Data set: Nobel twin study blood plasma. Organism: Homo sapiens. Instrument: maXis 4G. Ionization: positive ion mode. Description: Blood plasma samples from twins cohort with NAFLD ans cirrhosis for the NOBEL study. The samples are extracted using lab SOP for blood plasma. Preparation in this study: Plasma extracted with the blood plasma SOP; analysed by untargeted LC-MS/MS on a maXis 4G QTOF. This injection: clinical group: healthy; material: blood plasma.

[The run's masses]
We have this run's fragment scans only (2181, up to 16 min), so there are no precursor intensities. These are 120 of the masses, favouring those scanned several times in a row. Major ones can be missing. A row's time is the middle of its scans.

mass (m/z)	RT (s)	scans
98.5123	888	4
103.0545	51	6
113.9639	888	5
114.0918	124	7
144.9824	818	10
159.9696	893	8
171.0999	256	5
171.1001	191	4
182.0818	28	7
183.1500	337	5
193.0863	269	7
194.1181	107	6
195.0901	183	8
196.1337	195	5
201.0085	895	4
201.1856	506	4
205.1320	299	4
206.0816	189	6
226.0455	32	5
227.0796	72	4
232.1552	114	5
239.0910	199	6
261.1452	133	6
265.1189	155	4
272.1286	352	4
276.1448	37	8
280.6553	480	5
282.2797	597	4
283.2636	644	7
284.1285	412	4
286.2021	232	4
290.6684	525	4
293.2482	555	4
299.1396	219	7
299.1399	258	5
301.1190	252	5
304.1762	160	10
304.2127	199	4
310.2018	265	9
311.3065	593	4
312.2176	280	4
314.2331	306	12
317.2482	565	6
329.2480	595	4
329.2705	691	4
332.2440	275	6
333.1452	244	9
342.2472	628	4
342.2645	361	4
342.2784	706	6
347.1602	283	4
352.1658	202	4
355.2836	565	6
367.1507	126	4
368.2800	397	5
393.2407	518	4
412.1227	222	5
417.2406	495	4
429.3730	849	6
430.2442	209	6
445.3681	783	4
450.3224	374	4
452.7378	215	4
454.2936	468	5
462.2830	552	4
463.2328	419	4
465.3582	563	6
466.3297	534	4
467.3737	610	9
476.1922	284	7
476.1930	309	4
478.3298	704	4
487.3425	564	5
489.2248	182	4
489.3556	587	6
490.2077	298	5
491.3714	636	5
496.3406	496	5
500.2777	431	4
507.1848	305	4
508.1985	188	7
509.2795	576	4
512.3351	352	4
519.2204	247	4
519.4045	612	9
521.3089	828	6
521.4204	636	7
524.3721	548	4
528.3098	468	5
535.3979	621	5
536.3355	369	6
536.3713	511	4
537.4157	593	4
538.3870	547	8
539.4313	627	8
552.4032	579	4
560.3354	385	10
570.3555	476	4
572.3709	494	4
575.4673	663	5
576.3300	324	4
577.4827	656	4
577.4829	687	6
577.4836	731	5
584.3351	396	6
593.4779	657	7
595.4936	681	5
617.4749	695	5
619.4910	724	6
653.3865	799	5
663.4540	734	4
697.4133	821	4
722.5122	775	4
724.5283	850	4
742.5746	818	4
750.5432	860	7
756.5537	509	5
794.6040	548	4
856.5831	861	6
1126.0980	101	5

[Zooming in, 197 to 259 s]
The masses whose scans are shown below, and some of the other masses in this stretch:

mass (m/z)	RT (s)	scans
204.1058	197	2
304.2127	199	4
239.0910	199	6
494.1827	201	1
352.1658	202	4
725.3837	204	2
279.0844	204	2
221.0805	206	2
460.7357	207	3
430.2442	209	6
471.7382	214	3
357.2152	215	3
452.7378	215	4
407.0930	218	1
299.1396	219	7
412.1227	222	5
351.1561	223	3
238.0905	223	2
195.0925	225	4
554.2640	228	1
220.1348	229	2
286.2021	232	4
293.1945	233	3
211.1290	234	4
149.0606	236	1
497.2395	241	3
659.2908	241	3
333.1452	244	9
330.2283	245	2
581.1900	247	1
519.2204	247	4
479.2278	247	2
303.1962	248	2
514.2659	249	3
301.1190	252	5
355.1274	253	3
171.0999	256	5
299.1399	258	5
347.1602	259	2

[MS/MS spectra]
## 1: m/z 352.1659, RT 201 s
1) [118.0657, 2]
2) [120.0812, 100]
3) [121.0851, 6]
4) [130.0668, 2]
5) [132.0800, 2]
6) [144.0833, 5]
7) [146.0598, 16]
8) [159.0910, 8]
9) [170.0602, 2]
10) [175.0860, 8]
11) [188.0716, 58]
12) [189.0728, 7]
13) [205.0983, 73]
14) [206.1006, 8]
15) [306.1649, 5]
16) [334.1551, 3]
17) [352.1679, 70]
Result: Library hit: H-phe-trp-oh; C20H21N3O3; [M+H]+; NC(Cc1ccccc1)C(=O)NC(Cc1c[nH]c2ccccc12)C(=O)O. Belongs to Carboxylic acids and derivatives.
Assigned peaks:
120.0812 = C8H10N+ phenylalanine immonium
146.0598 = C9H8NO+
175.0860 = C10H11N2O+ (loss of C10H11NO2)
188.0716 = C11H10NO2+ (*C(Cc1c[nH]c2ccccc12)C(=O)O)
205.0983 = C11H13N2O2+ (*NC(Cc1c[nH]c2ccccc12)C(=O)O)
352.1679 = C20H22N3O3+ (precursor)

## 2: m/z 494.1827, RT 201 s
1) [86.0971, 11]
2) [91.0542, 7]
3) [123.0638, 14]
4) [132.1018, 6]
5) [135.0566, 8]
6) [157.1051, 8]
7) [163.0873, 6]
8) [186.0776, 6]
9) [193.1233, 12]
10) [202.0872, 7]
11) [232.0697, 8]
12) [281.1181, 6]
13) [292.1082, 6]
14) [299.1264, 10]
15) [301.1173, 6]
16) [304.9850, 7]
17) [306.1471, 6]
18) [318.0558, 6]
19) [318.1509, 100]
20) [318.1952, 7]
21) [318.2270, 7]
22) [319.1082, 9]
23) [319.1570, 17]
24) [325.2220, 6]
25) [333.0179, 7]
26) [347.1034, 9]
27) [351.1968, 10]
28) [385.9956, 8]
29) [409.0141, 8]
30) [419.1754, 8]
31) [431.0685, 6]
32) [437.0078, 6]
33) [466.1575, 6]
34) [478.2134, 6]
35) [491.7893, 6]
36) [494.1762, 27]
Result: Neutral losses: C6H8O6 to 318.1509. Low-mass fragments fit 91.0542 C7H7+, 86.0971 C5H12N+.

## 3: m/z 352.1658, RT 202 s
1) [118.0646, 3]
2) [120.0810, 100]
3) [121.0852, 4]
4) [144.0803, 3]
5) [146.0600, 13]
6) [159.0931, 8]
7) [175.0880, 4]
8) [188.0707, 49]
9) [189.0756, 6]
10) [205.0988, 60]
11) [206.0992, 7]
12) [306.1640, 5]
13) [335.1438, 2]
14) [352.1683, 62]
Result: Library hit: H-phe-trp-oh; C20H21N3O3; [M+H]+; c1ccccc1CC(N)C(=O)NC(Cc1c[nH]c2ccccc12)C(=O)O. Compound class: Organic acids and derivatives / Carboxylic acids and derivatives.
Assigned peaks:
120.0810 = C8H10N+ phenylalanine immonium
146.0600 = C9H8NO+
175.0880 = C10H11N2O+ (loss of C10H11NO2)
188.0707 = C11H10NO2+ (*C(Cc1c[nH]c2ccccc12)C(=O)O)
352.1683 = C20H22N3O3+ (precursor)

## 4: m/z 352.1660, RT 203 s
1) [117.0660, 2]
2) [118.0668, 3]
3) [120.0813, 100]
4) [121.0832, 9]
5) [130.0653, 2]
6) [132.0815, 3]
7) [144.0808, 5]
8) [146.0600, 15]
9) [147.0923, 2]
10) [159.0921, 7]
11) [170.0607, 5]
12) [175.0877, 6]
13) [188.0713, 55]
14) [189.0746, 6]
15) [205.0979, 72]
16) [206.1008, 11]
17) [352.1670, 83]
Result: [M+H]+, C20H21N3O3, NC(Cc1ccccc1)C(=O)NC(Cc1c[nH]c2ccccc12)C(=O)O, H-phe-trp-oh [level 2]. Compound class: Organic acids and derivatives / Carboxylic acids and derivatives.
Assigned peaks:
120.0813 = C8H10N+ phenylalanine immonium
130.0653 = C9H8N+ indolylmethyl (quinolinium)
132.0815 = C9H10N+ (*Cc1c[nH]c2ccccc12)
144.0808 = C10H10N+
146.0600 = C9H8NO+
147.0923 = C9H11N2+
159.0921 = C10H11N2+ tryptophan immonium
175.0877 = C10H11N2O+ (loss of C10H11NO2)
188.0713 = C11H10NO2+ (*C(Cc1c[nH]c2ccccc12)C(=O)O)
205.0979 = C11H13N2O2+ (*NC(Cc1c[nH]c2ccccc12)C(=O)O)
352.1670 = C20H22N3O3+ (precursor)

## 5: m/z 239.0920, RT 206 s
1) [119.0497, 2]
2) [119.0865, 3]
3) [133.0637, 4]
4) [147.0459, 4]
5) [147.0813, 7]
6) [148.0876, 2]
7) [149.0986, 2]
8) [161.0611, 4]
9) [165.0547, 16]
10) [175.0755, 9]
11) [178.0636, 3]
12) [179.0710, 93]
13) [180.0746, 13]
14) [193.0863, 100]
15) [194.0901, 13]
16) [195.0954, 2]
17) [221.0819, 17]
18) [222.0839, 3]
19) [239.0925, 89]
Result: Likely formula C12H14O5 ([M+H]+, ion C12H15O5+).
Assigned peaks:
147.0813 = C10H11O+ (loss of C2H4O4)
165.0547 = C9H9O3+ (loss of C3H6O2)
175.0755 = C11H11O2+ (loss of CH2O2 + H2O)
179.0710 = C10H11O3+ (loss of C2H4O2)
193.0863 = C11H13O3+ (loss of CH2O2)
221.0819 = C12H13O4+ (loss of H2O)
239.0925 = C12H15O5+ (precursor)
Chance of each structure for C12H14O5 [M+H]+:
3-carboxy-4-methyl-5-propylene-2-furanpropanoic acid, CC=Cc1oc(CCC(=O)O)c(C(=O)O)c1C (0.32)
3,4-dimethyl-5-carboxyethyl-2-furanacrylic acid, Cc1c(C=CC(=O)O)oc(CCC(=O)O)c1C (0.05)
other (0.63)

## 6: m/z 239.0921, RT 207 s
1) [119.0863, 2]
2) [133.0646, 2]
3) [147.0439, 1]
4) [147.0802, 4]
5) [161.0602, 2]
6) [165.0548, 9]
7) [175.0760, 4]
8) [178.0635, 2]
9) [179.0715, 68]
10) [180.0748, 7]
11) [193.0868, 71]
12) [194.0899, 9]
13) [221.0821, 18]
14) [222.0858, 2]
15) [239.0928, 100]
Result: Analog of 7,8-dihydroxy-3,5,7-trimethyl-8H-isochromen-6-one (CC1=CC2=C(C)C(=O)C(C)(O)C(O)C2=CO1); mass difference +15.9949, +O. Formula C12H14O5, [M+H]+. Treat the relationship as a lead only.
Assigned peaks:
119.0863 = C9H11+ (loss of C3H4O5)
133.0646 = C9H9O+ (loss of C3H6O4)
147.0439 = C9H7O2+ (loss of C3H8O3)
147.0802 = C10H11O+ (loss of C2H4O4)
161.0602 = C10H9O2+ (loss of C2H6O3)
175.0760 = C11H11O2+ (loss of CH2O2 + H2O)
179.0715 = C10H11O3+ (loss of C2H4O2)
193.0868 = C11H13O3+ (loss of CH2O2)
221.0821 = C12H13O4+ (loss of H2O)
239.0928 = C12H15O5+ (precursor)

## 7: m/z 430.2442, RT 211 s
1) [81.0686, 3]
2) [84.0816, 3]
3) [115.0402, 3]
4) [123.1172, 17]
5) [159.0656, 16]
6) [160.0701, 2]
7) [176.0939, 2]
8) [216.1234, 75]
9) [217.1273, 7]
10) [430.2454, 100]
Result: Likely formula C21H35NO8 ([M+H]+, ion C21H36NO8+). Likely class: Carboxylic acids and derivatives.
Assigned peaks:
84.0816 = C5H10N+
123.1172 = C9H15+
159.0656 = C7H11O4+
216.1234 = C10H18NO4+
430.2454 = C21H36NO8+ (precursor)
Chance of each structure for C21H35NO8 [M+H]+:
COC(=O)CCC(=O)OCCN1C(C)(C)CC(OC(=O)CCC(=O)OC)CC1(C)C (0.54)
other (0.46)

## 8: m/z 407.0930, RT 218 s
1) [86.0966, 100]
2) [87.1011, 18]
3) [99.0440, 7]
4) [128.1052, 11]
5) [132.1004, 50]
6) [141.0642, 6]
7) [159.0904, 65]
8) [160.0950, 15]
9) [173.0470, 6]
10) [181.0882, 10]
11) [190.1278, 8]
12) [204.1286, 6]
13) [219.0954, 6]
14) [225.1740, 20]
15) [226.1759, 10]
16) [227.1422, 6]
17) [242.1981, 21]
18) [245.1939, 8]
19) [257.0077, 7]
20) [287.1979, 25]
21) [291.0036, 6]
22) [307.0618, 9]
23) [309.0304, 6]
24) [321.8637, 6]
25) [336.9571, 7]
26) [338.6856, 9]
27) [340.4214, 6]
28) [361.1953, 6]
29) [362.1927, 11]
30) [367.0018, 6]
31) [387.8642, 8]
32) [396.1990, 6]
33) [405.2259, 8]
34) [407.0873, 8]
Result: Best ion formula, uncertain: C20H21Cl2N2O3+.

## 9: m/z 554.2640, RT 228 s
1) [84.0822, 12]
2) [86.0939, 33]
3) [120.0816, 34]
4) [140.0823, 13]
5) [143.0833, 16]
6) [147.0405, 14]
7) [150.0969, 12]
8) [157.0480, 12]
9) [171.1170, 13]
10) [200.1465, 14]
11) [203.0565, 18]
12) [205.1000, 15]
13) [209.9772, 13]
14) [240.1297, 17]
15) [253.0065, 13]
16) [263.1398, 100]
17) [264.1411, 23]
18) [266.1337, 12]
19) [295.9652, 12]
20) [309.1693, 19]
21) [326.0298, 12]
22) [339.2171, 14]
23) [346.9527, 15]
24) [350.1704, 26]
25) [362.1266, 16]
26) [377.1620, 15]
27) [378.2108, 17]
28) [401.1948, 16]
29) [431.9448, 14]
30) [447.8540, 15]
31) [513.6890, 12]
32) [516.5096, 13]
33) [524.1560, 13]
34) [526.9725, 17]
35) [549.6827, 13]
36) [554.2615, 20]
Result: Best ion formula, uncertain: C28H36N5O7+. A better scan would help confirm this.
Assigned peaks:
120.0816 = C8H10N+
140.0823 = C6H10N3O+
147.0405 = C4H7N2O4+
157.0480 = C5H7N3O3+•
171.1170 = C13H15+
240.1297 = C6H18N5O5+
263.1398 = C14H19N2O3+
339.2171 = C19H31O5+
350.1704 = C17H24N3O5+
362.1266 = C19H16N5O3+ (loss of C9H20O4)
401.1948 = C21H27N3O5+•
554.2615 = C28H36N5O7+ (precursor)

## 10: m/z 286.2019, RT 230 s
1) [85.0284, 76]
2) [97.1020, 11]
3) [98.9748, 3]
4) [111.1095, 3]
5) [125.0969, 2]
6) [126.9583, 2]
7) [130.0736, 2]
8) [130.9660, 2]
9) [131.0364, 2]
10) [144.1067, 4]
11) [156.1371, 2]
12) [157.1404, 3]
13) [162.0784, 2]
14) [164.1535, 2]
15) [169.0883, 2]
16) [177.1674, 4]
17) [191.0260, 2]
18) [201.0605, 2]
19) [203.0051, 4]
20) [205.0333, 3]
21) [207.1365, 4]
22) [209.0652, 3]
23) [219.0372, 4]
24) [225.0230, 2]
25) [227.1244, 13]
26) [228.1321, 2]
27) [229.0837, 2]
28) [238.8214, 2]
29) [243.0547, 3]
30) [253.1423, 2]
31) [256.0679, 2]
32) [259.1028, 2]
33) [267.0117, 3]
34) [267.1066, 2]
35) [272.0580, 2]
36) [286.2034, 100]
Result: Ion formula C15H28NO4+; adduct and structure open. Likely class: Fatty Acyls.
Assigned peaks:
85.0284 = C4H5O2+
97.1020 = C7H13+ (loss of C8H15NO4)
286.2034 = C15H28NO4+ (precursor)

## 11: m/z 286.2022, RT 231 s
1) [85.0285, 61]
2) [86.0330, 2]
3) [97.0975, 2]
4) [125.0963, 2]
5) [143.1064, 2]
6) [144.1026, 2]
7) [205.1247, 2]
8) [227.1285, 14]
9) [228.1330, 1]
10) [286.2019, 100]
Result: [M+H]+ of CAR 8:1, C15H27NO4 (rule-based lipid annotation).
Assigned peaks:
85.0285 = C4H5O2+
227.1285 = C12H19O4+ (loss of C3H9N)
286.2019 = C15H28NO4+ (precursor)

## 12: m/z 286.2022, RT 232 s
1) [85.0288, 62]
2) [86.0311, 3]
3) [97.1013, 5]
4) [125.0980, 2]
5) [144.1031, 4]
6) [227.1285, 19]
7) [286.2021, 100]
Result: Ion formula C15H28NO4+; adduct and structure open. Likely class: Fatty Acyls.
Assigned peaks:
85.0288 = C4H5O2+
97.1013 = C7H13+ (loss of C8H15NO4)
144.1031 = C7H14NO2+ (loss of C8H14O2)
227.1285 = C12H19O4+ (loss of C3H9N)
286.2021 = C15H28NO4+ (precursor)

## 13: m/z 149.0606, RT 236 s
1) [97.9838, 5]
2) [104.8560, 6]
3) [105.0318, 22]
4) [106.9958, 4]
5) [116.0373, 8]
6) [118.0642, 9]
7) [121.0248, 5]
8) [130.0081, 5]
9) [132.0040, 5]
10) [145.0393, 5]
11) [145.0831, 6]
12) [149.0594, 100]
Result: Best ion formula, uncertain: C9H9O2+. A better scan would help confirm this.

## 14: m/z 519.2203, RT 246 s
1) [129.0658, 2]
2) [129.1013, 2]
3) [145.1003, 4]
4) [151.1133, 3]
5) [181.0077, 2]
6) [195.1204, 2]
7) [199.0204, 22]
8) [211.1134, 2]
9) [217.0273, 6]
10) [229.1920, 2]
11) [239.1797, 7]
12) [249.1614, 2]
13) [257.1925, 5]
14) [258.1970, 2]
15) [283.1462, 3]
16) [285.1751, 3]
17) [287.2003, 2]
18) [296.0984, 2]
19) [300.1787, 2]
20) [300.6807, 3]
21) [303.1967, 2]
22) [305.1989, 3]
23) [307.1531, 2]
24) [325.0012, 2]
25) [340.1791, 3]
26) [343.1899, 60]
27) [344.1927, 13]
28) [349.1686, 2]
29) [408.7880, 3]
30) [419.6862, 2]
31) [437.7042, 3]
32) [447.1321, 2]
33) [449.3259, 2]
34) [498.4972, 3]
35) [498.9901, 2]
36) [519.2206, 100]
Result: Ion formula C25H36NaO10+; adduct and structure open.
Assigned peaks:
239.1797 = C18H23+
307.1531 = C15H24NaO5+
343.1899 = C19H28NaO4+ (loss of C6H8O6)
519.2206 = C25H36NaO10+ (precursor)

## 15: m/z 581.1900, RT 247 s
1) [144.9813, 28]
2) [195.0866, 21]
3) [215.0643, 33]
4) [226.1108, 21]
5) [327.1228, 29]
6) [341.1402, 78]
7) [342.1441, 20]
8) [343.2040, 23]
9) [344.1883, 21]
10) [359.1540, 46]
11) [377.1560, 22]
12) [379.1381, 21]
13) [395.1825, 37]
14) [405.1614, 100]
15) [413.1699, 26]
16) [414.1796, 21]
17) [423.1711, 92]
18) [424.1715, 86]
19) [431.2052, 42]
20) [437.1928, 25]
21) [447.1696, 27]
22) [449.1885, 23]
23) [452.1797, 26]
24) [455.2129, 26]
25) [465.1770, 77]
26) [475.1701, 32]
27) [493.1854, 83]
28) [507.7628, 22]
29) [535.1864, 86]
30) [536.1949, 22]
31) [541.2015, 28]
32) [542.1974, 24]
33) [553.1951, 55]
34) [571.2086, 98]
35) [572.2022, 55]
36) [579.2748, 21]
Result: Neutral losses: CO to 553.1951, CH2O2 to 535.1864.

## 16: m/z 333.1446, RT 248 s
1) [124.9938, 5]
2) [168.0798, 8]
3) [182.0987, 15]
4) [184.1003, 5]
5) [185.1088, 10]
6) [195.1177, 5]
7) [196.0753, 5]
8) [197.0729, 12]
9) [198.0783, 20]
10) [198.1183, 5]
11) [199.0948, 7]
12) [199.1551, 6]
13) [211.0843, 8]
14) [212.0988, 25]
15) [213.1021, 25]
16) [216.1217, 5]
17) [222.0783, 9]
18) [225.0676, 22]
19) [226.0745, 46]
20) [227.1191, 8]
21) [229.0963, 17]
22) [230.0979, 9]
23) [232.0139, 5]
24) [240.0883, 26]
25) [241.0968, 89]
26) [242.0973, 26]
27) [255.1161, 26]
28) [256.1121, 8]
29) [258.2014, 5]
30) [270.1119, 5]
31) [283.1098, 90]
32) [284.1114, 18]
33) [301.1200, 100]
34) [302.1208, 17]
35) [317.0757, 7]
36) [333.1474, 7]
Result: Likely formula C17H20N2O5 ([M+H]+, ion C17H21N2O5+).
Assigned peaks:
195.1177 = C15H15+ (loss of C2H6N2O5)
196.0753 = C13H10NO+ (loss of C4H11NO4)
198.0783 = C12H10N2O+•
213.1021 = C13H13N2O+ (loss of C4H8O4)
226.0745 = C13H10N2O2+•
227.1191 = C14H15N2O+ (loss of C3H6O4)
240.0883 = C11H14NO5+ (loss of C6H7N)
241.0968 = C14H13N2O2+ (loss of C3H8O3)
270.1119 = C16H16NO3+ (loss of CH5NO2)
301.1200 = C16H17N2O4+ (loss of CH4O)
333.1474 = C17H21N2O5+ (precursor)

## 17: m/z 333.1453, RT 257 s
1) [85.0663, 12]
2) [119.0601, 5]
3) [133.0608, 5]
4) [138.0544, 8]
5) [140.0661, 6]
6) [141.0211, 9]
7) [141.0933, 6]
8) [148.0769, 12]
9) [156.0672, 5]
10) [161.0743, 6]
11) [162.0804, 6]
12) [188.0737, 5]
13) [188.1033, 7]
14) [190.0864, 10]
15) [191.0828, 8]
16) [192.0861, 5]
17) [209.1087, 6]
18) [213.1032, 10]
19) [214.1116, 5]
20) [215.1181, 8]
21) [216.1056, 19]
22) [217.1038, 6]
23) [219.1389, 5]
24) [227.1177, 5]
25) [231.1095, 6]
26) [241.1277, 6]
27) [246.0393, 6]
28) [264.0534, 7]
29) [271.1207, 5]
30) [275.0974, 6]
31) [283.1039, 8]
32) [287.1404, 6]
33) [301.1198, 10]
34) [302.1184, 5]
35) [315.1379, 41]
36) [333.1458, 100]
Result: Ion formula C17H21N2O5+; adduct and structure open. A better scan would help confirm this.

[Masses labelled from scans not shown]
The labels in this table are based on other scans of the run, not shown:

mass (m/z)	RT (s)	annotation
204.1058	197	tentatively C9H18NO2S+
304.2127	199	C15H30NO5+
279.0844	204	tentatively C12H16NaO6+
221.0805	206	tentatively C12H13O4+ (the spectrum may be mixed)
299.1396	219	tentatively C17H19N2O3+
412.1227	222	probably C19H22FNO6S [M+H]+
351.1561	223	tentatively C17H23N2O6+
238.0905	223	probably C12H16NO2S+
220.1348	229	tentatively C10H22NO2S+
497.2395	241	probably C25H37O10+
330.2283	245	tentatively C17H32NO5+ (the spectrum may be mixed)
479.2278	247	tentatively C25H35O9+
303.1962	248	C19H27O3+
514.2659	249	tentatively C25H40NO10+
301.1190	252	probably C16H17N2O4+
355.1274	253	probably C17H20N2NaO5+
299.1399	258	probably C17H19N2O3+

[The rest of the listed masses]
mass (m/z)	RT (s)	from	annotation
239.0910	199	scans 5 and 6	probably C12H14O5 [M+H]+
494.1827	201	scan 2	unassigned
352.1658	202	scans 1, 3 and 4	putatively H-phe-trp-oh, C20H21N3O3 [M+H]+
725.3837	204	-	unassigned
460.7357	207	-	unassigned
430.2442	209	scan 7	probably C21H35NO8 [M+H]+
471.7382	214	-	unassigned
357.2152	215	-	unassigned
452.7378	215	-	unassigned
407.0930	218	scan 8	tentatively C20H21Cl2N2O3+
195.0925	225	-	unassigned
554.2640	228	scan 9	tentatively C28H36N5O7+
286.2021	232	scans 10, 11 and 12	CAR 8:1, C15H27NO4 [M+H]+
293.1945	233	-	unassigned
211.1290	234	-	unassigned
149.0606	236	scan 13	tentatively C9H9O2+
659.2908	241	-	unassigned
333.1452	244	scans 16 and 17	probably C17H20N2O5 [M+H]+
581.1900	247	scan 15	unassigned
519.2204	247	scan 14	C25H36NaO10+
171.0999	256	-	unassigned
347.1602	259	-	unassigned